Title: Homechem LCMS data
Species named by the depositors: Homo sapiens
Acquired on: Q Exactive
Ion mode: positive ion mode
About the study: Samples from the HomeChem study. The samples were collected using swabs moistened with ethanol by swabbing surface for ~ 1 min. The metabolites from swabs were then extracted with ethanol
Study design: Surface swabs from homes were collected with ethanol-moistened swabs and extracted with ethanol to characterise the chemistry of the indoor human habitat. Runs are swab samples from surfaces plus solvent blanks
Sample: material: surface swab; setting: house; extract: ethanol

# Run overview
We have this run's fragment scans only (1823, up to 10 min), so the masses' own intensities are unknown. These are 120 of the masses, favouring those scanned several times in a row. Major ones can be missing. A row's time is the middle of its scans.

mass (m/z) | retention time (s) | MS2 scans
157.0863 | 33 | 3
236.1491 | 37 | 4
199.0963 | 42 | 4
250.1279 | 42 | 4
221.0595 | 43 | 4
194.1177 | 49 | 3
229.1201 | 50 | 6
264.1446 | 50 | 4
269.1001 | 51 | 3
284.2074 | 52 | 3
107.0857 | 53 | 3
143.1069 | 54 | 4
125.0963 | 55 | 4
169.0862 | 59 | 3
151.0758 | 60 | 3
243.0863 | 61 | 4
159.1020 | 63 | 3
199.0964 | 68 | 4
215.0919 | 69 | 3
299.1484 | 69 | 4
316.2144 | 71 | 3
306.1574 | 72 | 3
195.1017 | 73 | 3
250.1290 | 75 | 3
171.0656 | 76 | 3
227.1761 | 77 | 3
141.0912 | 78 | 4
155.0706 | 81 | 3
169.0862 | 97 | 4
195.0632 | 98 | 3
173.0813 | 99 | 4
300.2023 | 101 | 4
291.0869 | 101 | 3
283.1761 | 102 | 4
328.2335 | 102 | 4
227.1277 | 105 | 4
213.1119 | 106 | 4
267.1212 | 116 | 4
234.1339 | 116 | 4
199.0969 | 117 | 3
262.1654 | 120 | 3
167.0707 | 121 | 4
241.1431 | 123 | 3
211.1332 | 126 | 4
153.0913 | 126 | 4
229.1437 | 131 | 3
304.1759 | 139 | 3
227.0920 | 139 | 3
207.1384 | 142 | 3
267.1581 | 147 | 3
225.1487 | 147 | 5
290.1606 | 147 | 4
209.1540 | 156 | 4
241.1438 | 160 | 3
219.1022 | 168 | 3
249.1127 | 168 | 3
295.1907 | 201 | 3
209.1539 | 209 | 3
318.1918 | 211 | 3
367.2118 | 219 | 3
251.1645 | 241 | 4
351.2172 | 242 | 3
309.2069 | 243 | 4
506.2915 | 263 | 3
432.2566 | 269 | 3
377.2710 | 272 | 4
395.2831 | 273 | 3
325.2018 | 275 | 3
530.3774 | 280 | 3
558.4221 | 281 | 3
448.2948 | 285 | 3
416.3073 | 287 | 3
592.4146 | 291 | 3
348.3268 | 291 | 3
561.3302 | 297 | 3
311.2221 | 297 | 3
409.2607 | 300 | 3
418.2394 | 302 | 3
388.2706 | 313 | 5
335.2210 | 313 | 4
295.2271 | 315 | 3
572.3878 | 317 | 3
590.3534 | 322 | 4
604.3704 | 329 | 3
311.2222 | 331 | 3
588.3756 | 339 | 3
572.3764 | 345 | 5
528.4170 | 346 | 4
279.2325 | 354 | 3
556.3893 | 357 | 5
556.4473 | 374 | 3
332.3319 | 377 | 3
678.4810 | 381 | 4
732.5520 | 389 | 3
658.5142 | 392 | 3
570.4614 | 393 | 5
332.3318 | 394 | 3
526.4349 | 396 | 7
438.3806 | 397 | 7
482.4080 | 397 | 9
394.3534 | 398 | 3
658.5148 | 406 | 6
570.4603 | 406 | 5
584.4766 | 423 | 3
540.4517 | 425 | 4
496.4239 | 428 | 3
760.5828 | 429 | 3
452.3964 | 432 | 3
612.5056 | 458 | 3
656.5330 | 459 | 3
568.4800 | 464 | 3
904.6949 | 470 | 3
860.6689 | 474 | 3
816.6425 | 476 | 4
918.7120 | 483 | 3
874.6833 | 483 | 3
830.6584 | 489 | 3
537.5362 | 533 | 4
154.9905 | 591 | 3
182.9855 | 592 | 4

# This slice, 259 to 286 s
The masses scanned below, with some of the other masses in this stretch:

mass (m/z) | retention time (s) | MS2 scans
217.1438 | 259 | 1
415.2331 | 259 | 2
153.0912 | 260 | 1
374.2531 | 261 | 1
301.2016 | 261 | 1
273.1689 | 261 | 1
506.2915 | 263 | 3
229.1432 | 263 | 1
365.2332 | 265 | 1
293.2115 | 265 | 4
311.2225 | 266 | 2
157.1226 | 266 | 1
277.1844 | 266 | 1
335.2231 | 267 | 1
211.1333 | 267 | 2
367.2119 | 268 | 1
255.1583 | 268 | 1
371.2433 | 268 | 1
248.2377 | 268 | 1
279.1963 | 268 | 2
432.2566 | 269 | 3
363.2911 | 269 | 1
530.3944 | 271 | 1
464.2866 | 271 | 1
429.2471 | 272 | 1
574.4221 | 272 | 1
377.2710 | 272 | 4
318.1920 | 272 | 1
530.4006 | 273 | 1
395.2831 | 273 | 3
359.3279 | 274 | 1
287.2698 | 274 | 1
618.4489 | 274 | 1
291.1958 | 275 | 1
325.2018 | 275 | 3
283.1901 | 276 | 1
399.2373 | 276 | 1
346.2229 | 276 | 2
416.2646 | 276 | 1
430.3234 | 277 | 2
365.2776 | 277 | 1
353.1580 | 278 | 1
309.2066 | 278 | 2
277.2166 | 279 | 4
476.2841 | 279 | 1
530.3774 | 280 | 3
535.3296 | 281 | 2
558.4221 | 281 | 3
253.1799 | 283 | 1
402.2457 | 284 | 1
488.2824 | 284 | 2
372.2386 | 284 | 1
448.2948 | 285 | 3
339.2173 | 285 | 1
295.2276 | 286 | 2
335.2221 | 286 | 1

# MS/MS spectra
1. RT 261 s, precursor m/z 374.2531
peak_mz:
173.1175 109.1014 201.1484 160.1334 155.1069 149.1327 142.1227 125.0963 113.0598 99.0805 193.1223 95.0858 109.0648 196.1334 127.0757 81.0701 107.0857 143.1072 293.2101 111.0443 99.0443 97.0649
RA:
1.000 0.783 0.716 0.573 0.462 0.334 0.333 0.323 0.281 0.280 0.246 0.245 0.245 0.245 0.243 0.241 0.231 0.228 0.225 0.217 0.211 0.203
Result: Ranked ion formulas (unconfirmed): C19H36NO6+, score 0.63. If C19H36NO6+: fragment formulas: 201.1484 C11H21O3+, 196.1334 C11H18NO2+, 193.1223 C12H17O2+, 173.1175 C9H17O3+, 160.1334 C8H18NO2+, 155.1069 C9H15O2+, 149.1327 C11H17+, 143.1072 C8H15O2+, 127.0757 C7H11O2+, 125.0963 C8H13O+, 113.0598 C6H9O2+, 111.0443 C6H7O2+, 109.1014 C8H13+, 109.0648 C7H9O+, 107.0857 C8H11+, 99.0805 C6H11O+, 99.0443 C5H7O2+, 97.0649 C6H9O+, 95.0858 C7H11+, 81.0701 C6H9+. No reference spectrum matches.

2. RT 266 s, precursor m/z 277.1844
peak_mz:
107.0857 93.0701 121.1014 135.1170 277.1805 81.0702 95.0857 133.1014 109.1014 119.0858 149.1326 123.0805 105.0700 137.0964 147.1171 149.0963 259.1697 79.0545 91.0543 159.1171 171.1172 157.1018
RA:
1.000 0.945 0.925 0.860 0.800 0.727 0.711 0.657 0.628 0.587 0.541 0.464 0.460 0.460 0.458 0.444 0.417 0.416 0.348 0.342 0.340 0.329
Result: Ranked ion formulas (unconfirmed): C14H29O3S+, score 0.15. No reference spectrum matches.

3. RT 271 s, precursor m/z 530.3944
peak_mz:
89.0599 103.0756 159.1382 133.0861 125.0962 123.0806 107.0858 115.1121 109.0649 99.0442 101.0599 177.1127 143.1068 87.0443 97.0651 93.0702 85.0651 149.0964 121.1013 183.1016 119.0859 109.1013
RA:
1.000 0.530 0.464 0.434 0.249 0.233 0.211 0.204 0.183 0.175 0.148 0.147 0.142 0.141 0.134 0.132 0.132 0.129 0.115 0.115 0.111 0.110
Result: Small ions: 159.1382 C9H19O2+, 149.0964 C10H13O+, 143.1068 C8H15O2+, 133.0861 C6H13O3+, 125.0962 C8H13O+, 121.1013 C9H13+, 119.0859 C9H11+, 115.1121 C7H15O+, 109.1013 C8H13+, 109.0649 C7H9O+, 107.0858 C8H11+, 103.0756 C5H11O2+, 101.0599 C5H9O2+, 99.0442 C5H7O2+, 97.0651 C6H9O+, 93.0702 C7H9+, 89.0599 C4H9O2+, 87.0443 C4H7O2+, 85.0651 C5H9O+. Often a marker: 133.0861 (polyethylene glycol unit), 89.0599 (polyethylene glycol unit); isomers are possible. No confident formula. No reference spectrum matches.

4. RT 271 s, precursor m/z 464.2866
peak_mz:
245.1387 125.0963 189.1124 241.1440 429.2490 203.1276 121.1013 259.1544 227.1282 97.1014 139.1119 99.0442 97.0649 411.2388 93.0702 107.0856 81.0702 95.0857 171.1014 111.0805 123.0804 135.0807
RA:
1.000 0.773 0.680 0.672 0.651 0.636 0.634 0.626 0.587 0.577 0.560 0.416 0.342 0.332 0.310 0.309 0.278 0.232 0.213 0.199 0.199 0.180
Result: Best ion formula, uncertain: C22H42NO9+.
Peak assignments:
  81.0702: C6H9+
  93.0702: C7H9+
  95.0857: C7H11+
  97.0649: C6H9O+
  97.1014: C7H13+
  99.0442: C5H7O2+
  107.0856: C8H11+
  111.0805: C7H11O+
  121.1013: C9H13+
  125.0963: C8H13O+
  135.0807: C9H11O+
  139.1119: C9H15O+
  171.1014: C9H15O3+
  189.1124: C9H17O4+
  203.1276: C10H19O4+
  227.1282: C12H19O4+
  241.1440: C13H21O4+
  245.1387: C12H21O5+
  259.1544: C13H23O5+
  411.2388: C22H35O7+ loss of 2 H2O + NH3
  429.2490: C22H37O8+ loss of H2O + NH3

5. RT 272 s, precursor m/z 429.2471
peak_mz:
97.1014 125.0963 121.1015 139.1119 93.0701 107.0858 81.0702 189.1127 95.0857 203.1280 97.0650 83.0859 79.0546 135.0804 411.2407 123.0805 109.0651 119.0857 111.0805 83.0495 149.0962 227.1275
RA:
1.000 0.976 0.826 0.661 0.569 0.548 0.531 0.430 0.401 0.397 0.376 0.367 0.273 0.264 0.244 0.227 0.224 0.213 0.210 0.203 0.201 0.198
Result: Small ions: 149.0962 C10H13O+, 139.1119 C9H15O+, 135.0804 C9H11O+, 125.0963 C8H13O+, 121.1015 C9H13+, 119.0857 C9H11+, 111.0805 C7H11O+, 109.0651 C7H9O+, 107.0858 C8H11+, 97.1014 C7H13+, 97.0650 C6H9O+, 95.0857 C7H11+, 93.0701 C7H9+, 83.0859 C6H11+, 83.0495 C5H7O+, 81.0702 C6H9+, 79.0546 C6H7+. No confident formula. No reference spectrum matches. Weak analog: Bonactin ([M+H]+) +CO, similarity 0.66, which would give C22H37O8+.

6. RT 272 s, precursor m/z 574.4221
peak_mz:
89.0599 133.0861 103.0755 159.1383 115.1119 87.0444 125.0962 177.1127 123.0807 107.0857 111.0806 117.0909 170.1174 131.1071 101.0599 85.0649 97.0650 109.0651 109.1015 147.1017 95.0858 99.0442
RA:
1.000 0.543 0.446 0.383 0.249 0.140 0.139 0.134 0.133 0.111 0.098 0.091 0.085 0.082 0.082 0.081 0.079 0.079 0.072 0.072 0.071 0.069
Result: Small ions: 159.1383 C9H19O2+, 147.1017 C7H15O3+, 133.0861 C6H13O3+, 131.1071 C7H15O2+, 125.0962 C8H13O+, 117.0909 C6H13O2+, 115.1119 C7H15O+, 111.0806 C7H11O+, 109.1015 C8H13+, 109.0651 C7H9O+, 107.0857 C8H11+, 103.0755 C5H11O2+, 101.0599 C5H9O2+, 99.0442 C5H7O2+, 97.0650 C6H9O+, 95.0858 C7H11+, 89.0599 C4H9O2+, 87.0444 C4H7O2+, 85.0649 C5H9O+. Often a marker: 133.0861 (polyethylene glycol unit), 89.0599 (polyethylene glycol unit); isomers are possible. No confident formula. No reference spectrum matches.

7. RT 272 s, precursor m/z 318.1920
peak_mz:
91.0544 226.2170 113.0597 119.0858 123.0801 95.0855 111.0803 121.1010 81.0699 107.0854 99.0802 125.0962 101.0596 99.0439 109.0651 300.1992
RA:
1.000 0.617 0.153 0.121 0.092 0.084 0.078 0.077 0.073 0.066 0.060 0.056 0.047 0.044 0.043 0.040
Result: Best ion formula, uncertain: C15H28NO6+. Another ion of the same compound would help confirm this. Confidence 0.76.
Peak assignments:
  81.0699: C6H9+
  91.0544: C7H7+
  95.0855: C7H11+
  99.0439: C5H7O2+
  99.0802: C6H11O+
  101.0596: C5H9O2+
  107.0854: C8H11+
  109.0651: C7H9O+
  111.0803: C7H11O+
  113.0597: C6H9O2+
  119.0858: C9H11+
  121.1010: C9H13+ loss of C6H15NO6
  125.0962: C8H13O+ loss of C7H15NO5

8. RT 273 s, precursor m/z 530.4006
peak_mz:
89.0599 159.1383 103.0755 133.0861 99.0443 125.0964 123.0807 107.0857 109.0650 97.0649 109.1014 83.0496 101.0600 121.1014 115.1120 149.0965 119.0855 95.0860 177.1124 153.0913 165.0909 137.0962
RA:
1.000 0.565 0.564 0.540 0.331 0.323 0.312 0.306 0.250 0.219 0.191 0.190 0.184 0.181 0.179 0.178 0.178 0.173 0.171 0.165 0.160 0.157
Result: Small ions: 159.1383 C9H19O2+, 153.0913 C9H13O2+, 149.0965 C10H13O+, 137.0962 C9H13O+, 133.0861 C6H13O3+, 125.0964 C8H13O+, 121.1014 C9H13+, 119.0855 C9H11+, 115.1120 C7H15O+, 109.1014 C8H13+, 109.0650 C7H9O+, 107.0857 C8H11+, 103.0755 C5H11O2+, 101.0600 C5H9O2+, 99.0443 C5H7O2+, 97.0649 C6H9O+, 95.0860 C7H11+, 89.0599 C4H9O2+, 83.0496 C5H7O+. Often a marker: 133.0861 (polyethylene glycol unit), 89.0599 (polyethylene glycol unit); isomers are possible. No confident formula. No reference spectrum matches.

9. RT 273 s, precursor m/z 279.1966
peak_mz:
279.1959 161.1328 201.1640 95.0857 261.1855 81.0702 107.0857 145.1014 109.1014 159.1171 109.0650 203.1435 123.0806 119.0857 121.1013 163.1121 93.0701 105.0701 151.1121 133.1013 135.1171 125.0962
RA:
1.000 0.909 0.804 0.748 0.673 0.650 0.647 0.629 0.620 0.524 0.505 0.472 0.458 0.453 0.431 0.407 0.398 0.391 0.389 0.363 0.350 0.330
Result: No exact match. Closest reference: 5-hydroxyculmorin, CC1(C)C(O)CCC2(C)C3C(O)CC2(C)C(O)C31 ([M+H-H2O]+ 237.1849), shifted by +42.0106 (+C2H2O). Ion formula C17H27O3+. Probably an acetyl group added; the site is not known. Treat the relationship as a lead only.
Peak assignments:
  81.0702: C6H9+ loss of C11H18O3
  93.0701: C7H9+ loss of C10H18O3
  95.0857: C7H11+ loss of C10H16O3
  105.0701: C8H9+ loss of C9H18O3
  107.0857: C8H11+ loss of C9H16O3
  109.0650: C7H9O+ loss of C10H18O2
  109.1014: C8H13+ loss of C9H14O3
  119.0857: C9H11+ loss of C8H16O3
  121.1013: C9H13+ loss of C8H14O3
  125.0962: C8H13O+ loss of C9H14O2
  133.1013: C10H13+ loss of C7H14O3
  135.1171: C10H15+ loss of C7H12O3
  145.1014: C11H13+ loss of C6H14O3
  151.1121: C10H15O+ loss of C7H12O2
  159.1171: C12H15+ loss of C5H12O3
  161.1328: C12H17+ loss of C5H10O3
  163.1121: C11H15O+ loss of C6H12O2
  201.1640: C15H21+ loss of C2H6O3
  203.1435: C14H19O+ loss of C3H8O2
  261.1855: C17H25O2+ loss of H2O
  279.1959: C17H27O3+ precursor

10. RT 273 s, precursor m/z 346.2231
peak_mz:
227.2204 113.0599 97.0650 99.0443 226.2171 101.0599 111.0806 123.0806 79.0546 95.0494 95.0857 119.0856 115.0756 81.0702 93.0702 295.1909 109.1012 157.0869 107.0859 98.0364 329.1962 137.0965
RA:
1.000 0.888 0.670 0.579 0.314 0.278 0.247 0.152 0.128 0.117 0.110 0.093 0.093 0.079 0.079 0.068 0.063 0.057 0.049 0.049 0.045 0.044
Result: Ion formula C17H32NO6+; adduct and structure open. Confidence 0.97.
Peak assignments:
  79.0546: C6H7+
  81.0702: C6H9+
  93.0702: C7H9+
  95.0494: C6H7O+
  95.0857: C7H11+
  97.0650: C6H9O+
  99.0443: C5H7O2+
  101.0599: C5H9O2+
  107.0859: C8H11+
  109.1012: C8H13+
  111.0806: C7H11O+
  113.0599: C6H9O2+
  115.0756: C6H11O2+
  119.0856: C9H11+
  137.0965: C9H13O+
  157.0869: C8H13O3+ loss of C9H19NO3
  226.2171: C14H28NO+ loss of C3H4O5
  329.1962: C17H29O6+ loss of NH3

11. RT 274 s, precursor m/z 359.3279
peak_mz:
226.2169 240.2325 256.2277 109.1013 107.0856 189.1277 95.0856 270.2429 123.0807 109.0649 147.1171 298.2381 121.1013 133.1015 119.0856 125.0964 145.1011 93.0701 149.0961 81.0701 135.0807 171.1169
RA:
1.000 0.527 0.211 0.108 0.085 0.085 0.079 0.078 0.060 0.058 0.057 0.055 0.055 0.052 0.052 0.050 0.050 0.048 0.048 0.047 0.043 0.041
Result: Small ions: 147.1171 C11H15+, 133.1015 C10H13+, 125.0964 C8H13O+, 121.1013 C9H13+, 119.0856 C9H11+, 109.1013 C8H13+, 109.0649 C7H9O+, 107.0856 C8H11+, 95.0856 C7H11+. Ranked ion formulas (unconfirmed): C20H43N2O3+, score 0.48. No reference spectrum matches.

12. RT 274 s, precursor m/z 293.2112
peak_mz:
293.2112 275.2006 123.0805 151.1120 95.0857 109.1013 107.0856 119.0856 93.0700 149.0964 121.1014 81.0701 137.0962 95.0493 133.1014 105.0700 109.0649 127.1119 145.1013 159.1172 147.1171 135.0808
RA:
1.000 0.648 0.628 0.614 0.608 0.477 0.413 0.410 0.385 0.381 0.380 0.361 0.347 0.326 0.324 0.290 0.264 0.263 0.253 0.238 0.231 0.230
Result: Ion formula C18H29O3+; adduct and structure open. Confidence 1.00.
Peak assignments:
  81.0701: C6H9+
  93.0700: C7H9+
  95.0493: C6H7O+ loss of C12H22O2
  95.0857: C7H11+ loss of C11H18O3
  105.0700: C8H9+ loss of C10H20O3
  107.0856: C8H11+ loss of C10H18O3
  109.0649: C7H9O+ loss of C11H20O2
  109.1013: C8H13+ loss of C10H16O3
  119.0856: C9H11+ loss of C9H18O3
  121.1014: C9H13+ loss of C9H16O3
  127.1119: C8H15O+ loss of C10H14O2
  133.1014: C10H13+ loss of C8H16O3
  135.0808: C9H11O+ loss of C9H18O2
  137.0962: C9H13O+ loss of C9H16O2
  145.1013: C11H13+ loss of C7H16O3
  147.1171: C11H15+ loss of C7H14O3
  149.0964: C10H13O+ loss of C8H16O2
  151.1120: C10H15O+ loss of C8H14O2
  159.1172: C12H15+ loss of C6H14O3
  275.2006: C18H27O2+ loss of H2O
  293.2112: C18H29O3+ precursor

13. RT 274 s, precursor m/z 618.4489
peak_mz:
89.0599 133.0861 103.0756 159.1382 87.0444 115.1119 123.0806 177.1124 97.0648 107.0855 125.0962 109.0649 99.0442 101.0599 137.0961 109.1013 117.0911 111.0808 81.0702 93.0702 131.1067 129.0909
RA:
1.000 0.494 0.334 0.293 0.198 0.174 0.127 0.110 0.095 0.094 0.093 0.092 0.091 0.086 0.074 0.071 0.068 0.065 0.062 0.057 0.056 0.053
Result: Small ions: 159.1382 C9H19O2+, 137.0961 C9H13O+, 133.0861 C6H13O3+, 131.1067 C7H15O2+, 129.0909 C7H13O2+, 125.0962 C8H13O+, 117.0911 C6H13O2+, 115.1119 C7H15O+, 111.0808 C7H11O+, 109.1013 C8H13+, 109.0649 C7H9O+, 107.0855 C8H11+, 103.0756 C5H11O2+, 101.0599 C5H9O2+, 99.0442 C5H7O2+, 97.0648 C6H9O+, 93.0702 C7H9+, 89.0599 C4H9O2+, 87.0444 C4H7O2+, 81.0702 C6H9+. Often a marker: 133.0861 (polyethylene glycol unit), 89.0599 (polyethylene glycol unit); isomers are possible. No confident formula. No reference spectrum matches.

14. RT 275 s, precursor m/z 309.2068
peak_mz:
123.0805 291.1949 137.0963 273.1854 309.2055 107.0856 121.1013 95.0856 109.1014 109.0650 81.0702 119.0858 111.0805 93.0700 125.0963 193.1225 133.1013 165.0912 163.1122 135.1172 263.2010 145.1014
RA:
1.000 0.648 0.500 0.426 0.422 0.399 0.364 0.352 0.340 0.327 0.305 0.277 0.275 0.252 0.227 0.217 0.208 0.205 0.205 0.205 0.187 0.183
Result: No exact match. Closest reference: FA 18:2;O3 ([M+H-2H2O]+ 293.2111), shifted by +15.9949 (+O). Ion formula C18H29O4+. The link is tentative.
Peak assignments:
  81.0702: C6H9+
  93.0700: C7H9+
  95.0856: C7H11+
  107.0856: C8H11+
  109.0650: C7H9O+
  109.1014: C8H13+
  111.0805: C7H11O+ loss of C11H18O3
  119.0858: C9H11+ loss of C9H18O4
  121.1013: C9H13+ loss of C9H16O4
  125.0963: C8H13O+ loss of C10H16O3
  133.1013: C10H13+ loss of C8H16O4
  135.1172: C10H15+ loss of C8H14O4
  137.0963: C9H13O+ loss of C9H16O3
  145.1014: C11H13+ loss of C7H16O4
  163.1122: C11H15O+ loss of C7H14O3
  165.0912: C10H13O2+ loss of C8H16O2
  263.2010: C17H27O2+ loss of CH2O2
  273.1854: C18H25O2+ loss of 2 H2O
  291.1949: C18H27O3+ loss of H2O
  309.2055: C18H29O4+ precursor

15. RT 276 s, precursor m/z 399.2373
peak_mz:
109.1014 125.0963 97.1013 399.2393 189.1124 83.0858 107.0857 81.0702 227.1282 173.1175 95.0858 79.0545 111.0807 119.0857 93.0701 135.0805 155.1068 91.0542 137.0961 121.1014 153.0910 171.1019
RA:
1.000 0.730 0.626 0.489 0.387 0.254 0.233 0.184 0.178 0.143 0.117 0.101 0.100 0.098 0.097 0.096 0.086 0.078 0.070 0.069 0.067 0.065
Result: Likely formula C21H34O7 ([M+H]+, ion C21H35O7+). Confidence 0.73.
Peak assignments:
  79.0545: C6H7+
  81.0702: C6H9+
  83.0858: C6H11+
  91.0542: C7H7+
  93.0701: C7H9+
  95.0858: C7H11+
  97.1013: C7H13+
  107.0857: C8H11+
  109.1014: C8H13+
  111.0807: C7H11O+
  119.0857: C9H11+
  121.1014: C9H13+
  125.0963: C8H13O+
  135.0805: C9H11O+
  137.0961: C9H13O+
  153.0910: C9H13O2+
  155.1068: C9H15O2+
  171.1019: C9H15O3+
  173.1175: C9H17O3+
  189.1124: C9H17O4+
  227.1282: C12H19O4+ loss of C9H16O3
  399.2393: C21H35O7+ precursor

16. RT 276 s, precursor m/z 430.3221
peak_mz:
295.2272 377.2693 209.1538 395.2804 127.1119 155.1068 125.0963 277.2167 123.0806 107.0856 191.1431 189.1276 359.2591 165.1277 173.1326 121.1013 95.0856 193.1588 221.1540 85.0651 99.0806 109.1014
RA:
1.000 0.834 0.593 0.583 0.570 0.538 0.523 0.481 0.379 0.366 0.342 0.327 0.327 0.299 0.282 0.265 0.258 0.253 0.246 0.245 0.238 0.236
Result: Small ions: 173.1326 C13H17+, 165.1277 C11H17O+, 155.1068 C9H15O2+, 127.1119 C8H15O+, 125.0963 C8H13O+, 121.1013 C9H13+, 109.1014 C8H13+, 107.0856 C8H11+, 99.0806 C6H11O+, 95.0856 C7H11+, 85.0651 C5H9O+. No confident formula. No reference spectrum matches.

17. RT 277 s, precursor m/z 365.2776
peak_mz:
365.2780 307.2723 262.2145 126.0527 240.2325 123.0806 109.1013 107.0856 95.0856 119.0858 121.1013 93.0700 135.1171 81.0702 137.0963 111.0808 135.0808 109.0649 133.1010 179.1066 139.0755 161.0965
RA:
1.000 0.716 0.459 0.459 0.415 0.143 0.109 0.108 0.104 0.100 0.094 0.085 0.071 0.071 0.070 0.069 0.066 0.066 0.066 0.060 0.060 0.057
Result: [M+Na]+ of C19H38N2O3; probably Lauramidopropyl betaine, CCCCCCCCCCCC(=O)NCCC[N+](C)(C)CC(=O)[O-] or a near isomer. Confidence 0.80.
Peak assignments:
  81.0702: C6H9+
  93.0700: C7H9+
  95.0856: C7H11+
  107.0856: C8H11+
  109.0649: C7H9O+
  109.1013: C8H13+
  111.0808: C7H11O+
  119.0858: C9H11+
  121.1013: C9H13+
  126.0527: C4H9NNaO2+
  133.1010: C10H13+
  135.0808: C9H11O+
  135.1171: C10H15+
  137.0963: C9H13O+
  139.0755: C8H11O2+
  161.0965: C11H13O+
  179.1066: C11H15O2+
  240.2325: C15H30NO+ loss of C4H8NNaO2
  262.2145: C15H29NNaO+ loss of C4H9NO2
  307.2723: C17H36N2NaO+ loss of C2H2O2
  365.2780: C19H38N2NaO3+ precursor

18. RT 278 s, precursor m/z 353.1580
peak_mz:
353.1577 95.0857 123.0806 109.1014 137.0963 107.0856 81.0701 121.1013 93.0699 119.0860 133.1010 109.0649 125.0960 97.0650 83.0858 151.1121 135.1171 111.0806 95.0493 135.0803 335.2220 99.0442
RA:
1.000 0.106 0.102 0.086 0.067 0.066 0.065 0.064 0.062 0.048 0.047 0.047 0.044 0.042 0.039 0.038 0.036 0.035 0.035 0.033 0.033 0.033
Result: Likely formula C16H26O7 ([M+Na]+, ion C16H26NaO7+). This scan alone may not settle the call. Confidence 0.75.
Peak assignments:
  81.0701: C6H9+
  83.0858: C6H11+
  93.0699: C7H9+
  95.0493: C6H7O+
  95.0857: C7H11+
  97.0650: C6H9O+
  99.0442: C5H7O2+
  107.0856: C8H11+
  109.0649: C7H9O+
  109.1014: C8H13+
  111.0806: C7H11O+
  119.0860: C9H11+
  121.1013: C9H13+
  125.0960: C8H13O+
  133.1010: C10H13+
  135.0803: C9H11O+
  135.1171: C10H15+
  137.0963: C9H13O+
  151.1121: C10H15O+
  353.1577: C16H26NaO7+ precursor

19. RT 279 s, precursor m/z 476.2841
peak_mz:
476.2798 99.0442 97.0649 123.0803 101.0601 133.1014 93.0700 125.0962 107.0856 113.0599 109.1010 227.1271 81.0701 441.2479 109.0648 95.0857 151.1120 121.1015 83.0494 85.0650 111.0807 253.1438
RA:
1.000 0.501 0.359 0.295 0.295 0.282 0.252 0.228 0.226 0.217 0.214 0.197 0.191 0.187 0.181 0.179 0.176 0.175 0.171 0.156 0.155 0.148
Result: Losses from the precursor: H2O + NH3 to 441.2479. Small ions: 151.1120 C10H15O+, 133.1014 C10H13+, 125.0962 C8H13O+, 121.1015 C9H13+, 113.0599 C6H9O2+, 111.0807 C7H11O+, 109.1010 C8H13+, 109.0648 C7H9O+, 107.0856 C8H11+, 101.0601 C5H9O2+, 99.0442 C5H7O2+, 97.0649 C6H9O+, 95.0857 C7H11+, 93.0700 C7H9+, 85.0650 C5H9O+, 83.0494 C5H7O+, 81.0701 C6H9+. Ranked ion formulas (unconfirmed): C21H43NNaO9+, score 0.09. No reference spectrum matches.

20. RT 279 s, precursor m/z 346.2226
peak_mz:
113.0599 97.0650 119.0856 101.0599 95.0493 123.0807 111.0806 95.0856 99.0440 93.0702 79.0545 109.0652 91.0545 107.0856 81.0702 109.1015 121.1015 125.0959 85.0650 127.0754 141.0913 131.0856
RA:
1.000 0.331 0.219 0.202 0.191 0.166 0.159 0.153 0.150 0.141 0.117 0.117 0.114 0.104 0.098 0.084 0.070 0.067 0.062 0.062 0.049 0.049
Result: Ion formula C17H32NO6+; adduct and structure open. Confidence 0.97.
Peak assignments:
  79.0545: C6H7+
  81.0702: C6H9+
  85.0650: C5H9O+
  91.0545: C7H7+
  93.0702: C7H9+
  95.0493: C6H7O+
  95.0856: C7H11+
  97.0650: C6H9O+
  99.0440: C5H7O2+
  101.0599: C5H9O2+
  107.0856: C8H11+
  109.0652: C7H9O+
  109.1015: C8H13+
  111.0806: C7H11O+
  113.0599: C6H9O2+
  119.0856: C9H11+
  121.1015: C9H13+
  125.0959: C8H13O+
  127.0754: C7H11O2+
  131.0856: C10H11+
  141.0913: C8H13O2+

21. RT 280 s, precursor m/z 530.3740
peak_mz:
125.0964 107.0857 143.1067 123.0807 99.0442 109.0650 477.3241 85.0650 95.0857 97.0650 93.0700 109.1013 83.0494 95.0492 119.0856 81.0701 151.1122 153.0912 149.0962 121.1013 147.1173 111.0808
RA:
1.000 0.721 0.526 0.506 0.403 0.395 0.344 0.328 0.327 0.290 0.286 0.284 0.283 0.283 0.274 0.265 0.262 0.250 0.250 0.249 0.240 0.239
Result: Small ions: 151.1122 C10H15O+, 149.0962 C10H13O+, 147.1173 C11H15+, 143.1067 C8H15O2+, 125.0964 C8H13O+, 121.1013 C9H13+, 119.0856 C9H11+, 111.0808 C7H11O+, 109.1013 C8H13+, 109.0650 C7H9O+, 107.0857 C8H11+, 99.0442 C5H7O2+, 97.0650 C6H9O+, 95.0857 C7H11+, 95.0492 C6H7O+, 93.0700 C7H9+, 85.0650 C5H9O+, 83.0494 C5H7O+, 81.0701 C6H9+. No confident formula. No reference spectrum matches.

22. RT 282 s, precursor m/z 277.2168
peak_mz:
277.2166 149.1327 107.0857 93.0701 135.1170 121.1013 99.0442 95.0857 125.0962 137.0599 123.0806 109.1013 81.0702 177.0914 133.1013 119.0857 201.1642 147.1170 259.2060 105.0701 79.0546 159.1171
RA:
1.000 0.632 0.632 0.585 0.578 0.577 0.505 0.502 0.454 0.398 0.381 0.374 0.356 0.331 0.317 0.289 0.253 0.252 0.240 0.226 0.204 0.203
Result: Ion formula C18H29O2+; adduct and structure open. Confidence 1.00. Likely class: Prenol lipids.
Peak assignments:
  79.0546: C6H7+ loss of C12H22O2
  81.0702: C6H9+ loss of C12H20O2
  93.0701: C7H9+ loss of C11H20O2
  95.0857: C7H11+ loss of C11H18O2
  99.0442: C5H7O2+ loss of C13H22
  105.0701: C8H9+ loss of C10H20O2
  107.0857: C8H11+ loss of C10H18O2
  109.1013: C8H13+ loss of C10H16O2
  119.0857: C9H11+ loss of C9H18O2
  121.1013: C9H13+ loss of C9H16O2
  125.0962: C8H13O+ loss of C10H16O
  133.1013: C10H13+ loss of C8H16O2
  135.1170: C10H15+ loss of C8H14O2
  137.0599: C8H9O2+ loss of C10H20
  147.1170: C11H15+ loss of C7H14O2
  149.1327: C11H17+ loss of C7H12O2
  159.1171: C12H15+ loss of C6H14O2
  177.0914: C11H13O2+ loss of C7H16
  201.1642: C15H21+ loss of C3H8O2
  259.2060: C18H27O+ loss of H2O
  277.2166: C18H29O2+ precursor

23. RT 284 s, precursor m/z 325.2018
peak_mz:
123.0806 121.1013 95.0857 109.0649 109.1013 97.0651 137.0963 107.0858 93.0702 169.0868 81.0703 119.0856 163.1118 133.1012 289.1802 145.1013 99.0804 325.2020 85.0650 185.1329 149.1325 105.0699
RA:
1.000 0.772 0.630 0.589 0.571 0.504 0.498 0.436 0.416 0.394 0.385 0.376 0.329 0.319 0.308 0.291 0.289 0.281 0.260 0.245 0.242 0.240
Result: Ion formula C18H29O5+; adduct and structure open. Confidence 0.99.
Peak assignments:
  81.0703: C6H9+
  85.0650: C5H9O+
  93.0702: C7H9+
  95.0857: C7H11+
  97.0651: C6H9O+
  99.0804: C6H11O+
  105.0699: C8H9+
  107.0858: C8H11+
  109.0649: C7H9O+
  109.1013: C8H13+
  119.0856: C9H11+
  121.1013: C9H13+
  133.1012: C10H13+ loss of C8H16O5
  137.0963: C9H13O+ loss of C9H16O4
  145.1013: C11H13+ loss of C7H16O5
  149.1325: C11H17+ loss of C7H12O5
  163.1118: C11H15O+ loss of C7H14O4
  169.0868: C9H13O3+ loss of C9H16O2
  289.1802: C18H25O3+ loss of 2 H2O
  325.2020: C18H29O5+ precursor

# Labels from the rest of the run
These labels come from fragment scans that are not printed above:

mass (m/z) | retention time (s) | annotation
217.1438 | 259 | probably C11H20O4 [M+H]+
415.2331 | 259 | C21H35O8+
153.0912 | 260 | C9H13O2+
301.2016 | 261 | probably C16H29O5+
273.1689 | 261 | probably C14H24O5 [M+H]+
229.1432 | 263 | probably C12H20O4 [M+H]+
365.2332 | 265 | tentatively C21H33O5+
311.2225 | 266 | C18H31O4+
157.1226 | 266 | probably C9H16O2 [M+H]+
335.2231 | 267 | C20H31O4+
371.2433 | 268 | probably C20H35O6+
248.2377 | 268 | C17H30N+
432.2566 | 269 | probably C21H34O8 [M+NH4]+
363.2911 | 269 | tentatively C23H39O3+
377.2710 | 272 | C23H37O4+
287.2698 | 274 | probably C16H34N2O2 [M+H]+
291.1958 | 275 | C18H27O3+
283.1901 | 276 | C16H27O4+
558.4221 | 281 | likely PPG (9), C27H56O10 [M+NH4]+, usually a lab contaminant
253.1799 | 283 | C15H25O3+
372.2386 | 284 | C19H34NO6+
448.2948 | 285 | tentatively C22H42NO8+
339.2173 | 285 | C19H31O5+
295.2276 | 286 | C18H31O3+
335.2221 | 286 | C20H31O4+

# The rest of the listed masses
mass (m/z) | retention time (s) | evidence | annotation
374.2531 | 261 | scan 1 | no label
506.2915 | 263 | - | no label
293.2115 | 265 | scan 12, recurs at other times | C18H29O3+ (perhaps background, or a peak's tail)
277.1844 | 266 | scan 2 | no label
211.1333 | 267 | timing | probably [M+H-H2O]+ of the molecule that gives 229.1432 (C12H20O4)
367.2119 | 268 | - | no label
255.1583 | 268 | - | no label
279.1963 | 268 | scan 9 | C17H27O3+
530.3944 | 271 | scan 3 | no label
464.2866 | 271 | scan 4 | tentatively C22H42NO9+
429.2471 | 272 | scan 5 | no label
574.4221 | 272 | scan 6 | no label
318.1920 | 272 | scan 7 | tentatively C15H28NO6+
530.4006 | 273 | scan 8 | no label
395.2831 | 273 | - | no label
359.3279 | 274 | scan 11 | no label
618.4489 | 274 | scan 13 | no label
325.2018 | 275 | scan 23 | C18H29O5+
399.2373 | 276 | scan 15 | probably C21H34O7 [M+H]+
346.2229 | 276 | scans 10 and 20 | C17H32NO6+
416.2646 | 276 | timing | probably [M+NH4]+ of the molecule that gives 399.2373 (C21H34O7)
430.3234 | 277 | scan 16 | no label
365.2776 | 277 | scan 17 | likely Lauramidopropyl betaine or an isomer, C19H38N2O3 [M+Na]+, usually a lab contaminant
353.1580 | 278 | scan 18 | probably C16H26O7 [M+Na]+
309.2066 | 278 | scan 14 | C18H29O4+
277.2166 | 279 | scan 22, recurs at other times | C18H29O2+ (perhaps background, or a peak's tail)
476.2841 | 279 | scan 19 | no label
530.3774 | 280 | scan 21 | no label
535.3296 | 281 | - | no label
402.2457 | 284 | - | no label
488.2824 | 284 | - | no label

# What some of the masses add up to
- At 263 s, 2 masses probably come from one molecule, C12H20O4: 229.1432 [M+H]+ and 211.1333 [M+H-H2O]+.
- At 276 s, 2 masses probably come from one molecule, C21H34O7: 399.2373 [M+H]+ and 416.2646 [M+NH4]+.